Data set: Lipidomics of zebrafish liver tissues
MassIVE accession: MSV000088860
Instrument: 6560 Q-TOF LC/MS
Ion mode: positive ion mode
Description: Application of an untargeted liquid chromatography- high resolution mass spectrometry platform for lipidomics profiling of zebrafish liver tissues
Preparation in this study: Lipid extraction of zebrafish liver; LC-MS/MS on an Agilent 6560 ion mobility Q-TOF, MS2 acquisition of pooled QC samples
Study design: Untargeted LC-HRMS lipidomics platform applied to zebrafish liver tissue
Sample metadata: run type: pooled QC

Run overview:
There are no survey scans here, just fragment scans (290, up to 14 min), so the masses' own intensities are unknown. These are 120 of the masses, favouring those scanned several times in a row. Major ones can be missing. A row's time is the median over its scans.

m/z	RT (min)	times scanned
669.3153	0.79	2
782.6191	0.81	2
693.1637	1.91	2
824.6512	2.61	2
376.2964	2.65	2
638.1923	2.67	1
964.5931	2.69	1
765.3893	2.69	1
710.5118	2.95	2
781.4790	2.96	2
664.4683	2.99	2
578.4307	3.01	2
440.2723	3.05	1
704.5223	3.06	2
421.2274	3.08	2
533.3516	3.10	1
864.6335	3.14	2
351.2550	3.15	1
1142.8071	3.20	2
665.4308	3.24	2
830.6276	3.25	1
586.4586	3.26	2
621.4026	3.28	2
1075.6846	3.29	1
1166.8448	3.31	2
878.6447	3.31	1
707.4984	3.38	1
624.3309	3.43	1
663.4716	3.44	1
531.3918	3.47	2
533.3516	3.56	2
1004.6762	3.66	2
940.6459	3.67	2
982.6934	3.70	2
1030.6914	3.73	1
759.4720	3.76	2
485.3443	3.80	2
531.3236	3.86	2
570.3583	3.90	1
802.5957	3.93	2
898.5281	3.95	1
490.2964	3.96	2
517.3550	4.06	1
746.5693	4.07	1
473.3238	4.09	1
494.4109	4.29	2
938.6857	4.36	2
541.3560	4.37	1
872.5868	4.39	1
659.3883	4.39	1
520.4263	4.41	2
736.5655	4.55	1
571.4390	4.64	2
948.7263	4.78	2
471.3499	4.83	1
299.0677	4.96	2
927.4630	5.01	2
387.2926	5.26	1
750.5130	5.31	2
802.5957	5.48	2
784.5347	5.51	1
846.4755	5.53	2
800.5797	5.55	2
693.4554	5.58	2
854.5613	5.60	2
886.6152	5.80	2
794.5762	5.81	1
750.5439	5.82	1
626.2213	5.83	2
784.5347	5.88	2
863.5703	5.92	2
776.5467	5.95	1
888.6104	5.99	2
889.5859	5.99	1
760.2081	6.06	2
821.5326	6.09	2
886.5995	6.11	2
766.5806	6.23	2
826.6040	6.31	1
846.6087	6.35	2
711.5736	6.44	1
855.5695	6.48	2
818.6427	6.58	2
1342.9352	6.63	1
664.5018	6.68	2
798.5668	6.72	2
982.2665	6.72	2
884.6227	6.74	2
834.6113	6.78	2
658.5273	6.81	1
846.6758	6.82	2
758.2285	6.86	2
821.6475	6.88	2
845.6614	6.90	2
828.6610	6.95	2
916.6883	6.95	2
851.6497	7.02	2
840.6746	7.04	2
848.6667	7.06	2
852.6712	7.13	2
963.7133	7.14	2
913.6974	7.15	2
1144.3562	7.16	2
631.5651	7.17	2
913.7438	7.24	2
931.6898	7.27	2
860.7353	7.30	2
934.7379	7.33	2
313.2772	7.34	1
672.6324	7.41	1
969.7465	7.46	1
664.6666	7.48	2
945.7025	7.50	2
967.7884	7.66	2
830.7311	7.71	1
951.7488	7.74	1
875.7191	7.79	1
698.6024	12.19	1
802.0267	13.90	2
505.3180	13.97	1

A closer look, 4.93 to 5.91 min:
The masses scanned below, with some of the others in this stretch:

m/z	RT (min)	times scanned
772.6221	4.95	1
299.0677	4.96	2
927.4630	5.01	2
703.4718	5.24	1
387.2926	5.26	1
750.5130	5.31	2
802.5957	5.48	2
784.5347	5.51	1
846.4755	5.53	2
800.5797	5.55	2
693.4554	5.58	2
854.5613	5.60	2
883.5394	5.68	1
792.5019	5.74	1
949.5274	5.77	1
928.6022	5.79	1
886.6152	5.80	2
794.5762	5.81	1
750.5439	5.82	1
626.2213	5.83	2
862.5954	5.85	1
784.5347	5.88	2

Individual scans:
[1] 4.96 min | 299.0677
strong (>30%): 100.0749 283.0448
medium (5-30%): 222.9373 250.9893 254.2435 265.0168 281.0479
Reads as siloxane background ion. This scan alone may not settle the call.

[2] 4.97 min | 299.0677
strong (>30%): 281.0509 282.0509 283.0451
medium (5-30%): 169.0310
Reads as siloxane background ion. This scan alone may not settle the call.

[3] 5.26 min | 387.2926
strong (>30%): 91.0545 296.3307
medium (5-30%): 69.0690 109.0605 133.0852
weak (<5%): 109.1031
Ion formula probably C25H39O3+.
Fragment ions: m/z 69.0690 C5H9+; m/z 91.0545 C7H7+

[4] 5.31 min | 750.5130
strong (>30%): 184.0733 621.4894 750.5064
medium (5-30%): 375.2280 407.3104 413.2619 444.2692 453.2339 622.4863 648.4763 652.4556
PC 34:6, C42H72NO8P, [M+H]+; phosphatidylcholine by its class-specific fragments.
Fragment ions: m/z 184.0733 C5H15NO4P+; m/z 375.2280 C19H36O5P+; m/z 444.2692 C19H43NO8P+; m/z 621.4894 C41H65O4+; m/z 648.4763 C38H67NO5P+ (loss of C4H6O3); m/z 750.5064 C42H73NO8P+ precursor

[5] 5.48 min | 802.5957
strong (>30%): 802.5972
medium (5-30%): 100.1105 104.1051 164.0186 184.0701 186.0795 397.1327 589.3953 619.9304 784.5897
Ion formula probably C44H83NO9P+. The selected precursor is its M+2 isotope peak.

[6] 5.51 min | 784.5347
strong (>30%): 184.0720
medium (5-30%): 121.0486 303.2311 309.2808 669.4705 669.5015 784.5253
Ion formula probably C46H75NO7P+. This ion alone may not settle the call.
Fragment ions: m/z 121.0486 C4H9O4+; m/z 184.0720 C5H15NO4P+; m/z 303.2311 C20H31O2+; m/z 669.5015 C42H70O4P+ (loss of C4H5NO3); m/z 784.5253 C46H75NO7P+ precursor

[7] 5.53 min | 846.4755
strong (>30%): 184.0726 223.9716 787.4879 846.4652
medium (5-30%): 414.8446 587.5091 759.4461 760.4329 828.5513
Ion formula probably C44H74KNO10P+. This ion alone may not settle the call.
Fragment ions: m/z 223.9716 C3H8KNO6P+; m/z 760.4329 C40H68KNO8P+ (loss of C4H6O2); m/z 846.4652 C44H74KNO10P+ precursor

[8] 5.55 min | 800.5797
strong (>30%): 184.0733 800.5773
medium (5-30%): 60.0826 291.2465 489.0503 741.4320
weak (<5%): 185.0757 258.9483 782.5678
Likely the lipid PC 36:3;O (C44H82NO9P, [M+H]+).
Fragment ions: m/z 184.0733 C5H15NO4P+; m/z 782.5678 C44H81NO8P+ (loss of H2O); m/z 800.5773 C44H83NO9P+ precursor

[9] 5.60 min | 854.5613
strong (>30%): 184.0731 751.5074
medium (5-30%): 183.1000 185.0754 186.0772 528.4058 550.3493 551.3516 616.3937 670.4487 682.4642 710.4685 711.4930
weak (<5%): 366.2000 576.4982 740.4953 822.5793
Likely formula C46H80NO11P ([M+H]+, ion C46H81NO11P+).
Candidates for C46H80NO11P [M+H]+, with the chance of each: PC(18:4(6Z,9Z,12Z,15Z)/PGF1alpha), CCC=CCC=CCC=CCC=CCCCCC(=O)OCC(COP(=O)([O-])OCC[N+](C)(C)C)OC(=O)CCCCCCC1C(O)CC(O)C1C=CC(O)CCCCC 0.10; CCC=CCC(O)C=CC1C2CC(OO2)C1CC=CCCCC(=O)OC(COC(=O)CCCCCCCC=CCCCCCCCC)COP(=O)([O-])OCC[N+](C)(C)C 0.06; none of these 0.84
Fragment ions: m/z 184.0731 C5H15NO4P+; m/z 528.4058 C33H54NO4+; m/z 550.3493 C27H53NO8P+; m/z 551.3516 C31H52O6P+; m/z 682.4642 C34H69NO10P+ (loss of C12H12O); m/z 711.4930 C40H72O8P+ (loss of C6H9NO3); m/z 751.5074 C39H76O11P+ (loss of C7H5N)

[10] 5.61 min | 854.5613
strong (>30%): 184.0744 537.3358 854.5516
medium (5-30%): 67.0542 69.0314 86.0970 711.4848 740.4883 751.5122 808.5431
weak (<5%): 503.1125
Ion formula probably C46H81NO11P+.
Candidates for C46H80NO11P [M+H]+, with the chance of each: CCC=CCC(O)C=CC1C2CC(OO2)C1CC=CCCCC(=O)OC(COC(=O)CCCCCCCC=CCCCCCCCC)COP(=O)([O-])OCC[N+](C)(C)C 0.10; PC(18:4(6Z,9Z,12Z,15Z)/PGF1alpha), CCC=CCC=CCC=CCC=CCCCCC(=O)OCC(COP(=O)([O-])OCC[N+](C)(C)C)OC(=O)CCCCCCC1C(O)CC(O)C1C=CC(O)CCCCC 0.08; none of these 0.82
Fragment ions: m/z 67.0542 C5H7+; m/z 86.0970 C5H12N+; m/z 537.3358 C30H50O6P+; m/z 711.4848 C43H67O8+; m/z 740.4883 C40H71NO9P+ (loss of C6H10O2); m/z 808.5431 C45H79NO9P+ (loss of CH2O2); m/z 854.5516 C46H81NO11P+ precursor

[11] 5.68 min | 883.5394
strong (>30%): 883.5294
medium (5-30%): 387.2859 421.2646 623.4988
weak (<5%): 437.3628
Ion formula probably C47H80O13P+.
Fragment ions: m/z 437.3628 C27H49O4+; m/z 883.5294 C47H80O13P+ precursor

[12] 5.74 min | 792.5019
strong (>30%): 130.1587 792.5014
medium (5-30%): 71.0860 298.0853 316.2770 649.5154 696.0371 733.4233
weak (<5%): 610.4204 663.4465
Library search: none. No formula scored well. Neutral losses: C3H9N to 733.4233. Small ions: 130.1587 C8H20N+, 71.0860 C5H11+.

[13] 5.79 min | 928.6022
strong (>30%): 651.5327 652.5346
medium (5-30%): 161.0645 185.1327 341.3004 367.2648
Ion formula probably C49H87NO13P+.
Fragment ions: m/z 185.1327 C14H17+; m/z 367.2648 C25H35O2+

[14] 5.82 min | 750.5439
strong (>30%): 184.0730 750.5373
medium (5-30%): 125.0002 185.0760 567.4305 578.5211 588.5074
Ion formula probably C43H77NO7P+.
Fragment ions: m/z 125.0002 C2H6O4P+; m/z 184.0730 C5H15NO4P+; m/z 567.4305 C36H57NO4+•; m/z 588.5074 C34H71NO4P+ (loss of C9H6O3); m/z 750.5373 C43H77NO7P+ precursor

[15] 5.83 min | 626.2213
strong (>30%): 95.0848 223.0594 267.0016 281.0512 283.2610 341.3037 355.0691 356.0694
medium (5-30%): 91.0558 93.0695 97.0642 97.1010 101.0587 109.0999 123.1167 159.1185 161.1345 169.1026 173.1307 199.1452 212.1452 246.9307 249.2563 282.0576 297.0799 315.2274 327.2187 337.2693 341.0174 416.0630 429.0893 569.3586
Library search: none. No formula scored well. Small ions: 123.1167 C9H15+, 97.1010 C7H13+, 95.0848 C7H11+, 93.0695 C7H9+.

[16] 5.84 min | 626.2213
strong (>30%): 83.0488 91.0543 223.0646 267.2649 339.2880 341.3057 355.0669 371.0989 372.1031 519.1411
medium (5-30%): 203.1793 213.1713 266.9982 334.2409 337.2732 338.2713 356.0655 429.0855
Reads as siloxane background ion. This scan alone may not settle the call.

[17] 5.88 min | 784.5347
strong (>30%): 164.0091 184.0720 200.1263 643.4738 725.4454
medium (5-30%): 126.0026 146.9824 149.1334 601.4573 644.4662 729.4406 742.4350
Ion formula probably C44H76NNaO7P+. This scan alone may not settle the call.
Fragment ions: m/z 146.9824 C2H5NaO4P+; m/z 149.1334 C11H17+; m/z 164.0091 C2H8NNaO4P+; m/z 200.1263 C8H19NNaO3+; m/z 643.4738 C43H63O4+

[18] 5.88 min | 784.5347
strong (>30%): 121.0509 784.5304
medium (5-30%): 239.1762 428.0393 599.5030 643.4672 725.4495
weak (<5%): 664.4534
Ion formula probably C44H76NNaO7P+. This scan alone may not settle the call.

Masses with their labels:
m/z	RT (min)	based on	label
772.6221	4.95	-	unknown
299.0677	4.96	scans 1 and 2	probably a siloxane background ion
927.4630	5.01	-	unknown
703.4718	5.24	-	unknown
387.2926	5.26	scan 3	tentatively C25H39O3+
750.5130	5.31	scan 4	PC 34:6, C42H72NO8P [M+H]+
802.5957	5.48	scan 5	perhaps an isotope peak of C44H83NO9P+
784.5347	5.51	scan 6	tentatively C46H75NO7P+
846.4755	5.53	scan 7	tentatively C44H74KNO10P+
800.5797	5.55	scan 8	likely PC 36:3;O, C44H82NO9P [M+H]+
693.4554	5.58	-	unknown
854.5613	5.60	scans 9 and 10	probably C46H80NO11P [M+H]+
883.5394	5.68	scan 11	tentatively C47H80O13P+
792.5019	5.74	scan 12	unknown
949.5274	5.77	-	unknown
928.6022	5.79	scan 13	tentatively C49H87NO13P+
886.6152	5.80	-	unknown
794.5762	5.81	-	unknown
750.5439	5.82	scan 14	tentatively C43H77NO7P+
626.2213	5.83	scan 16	probably a siloxane background ion
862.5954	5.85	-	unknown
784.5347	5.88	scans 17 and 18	tentatively C44H76NNaO7P+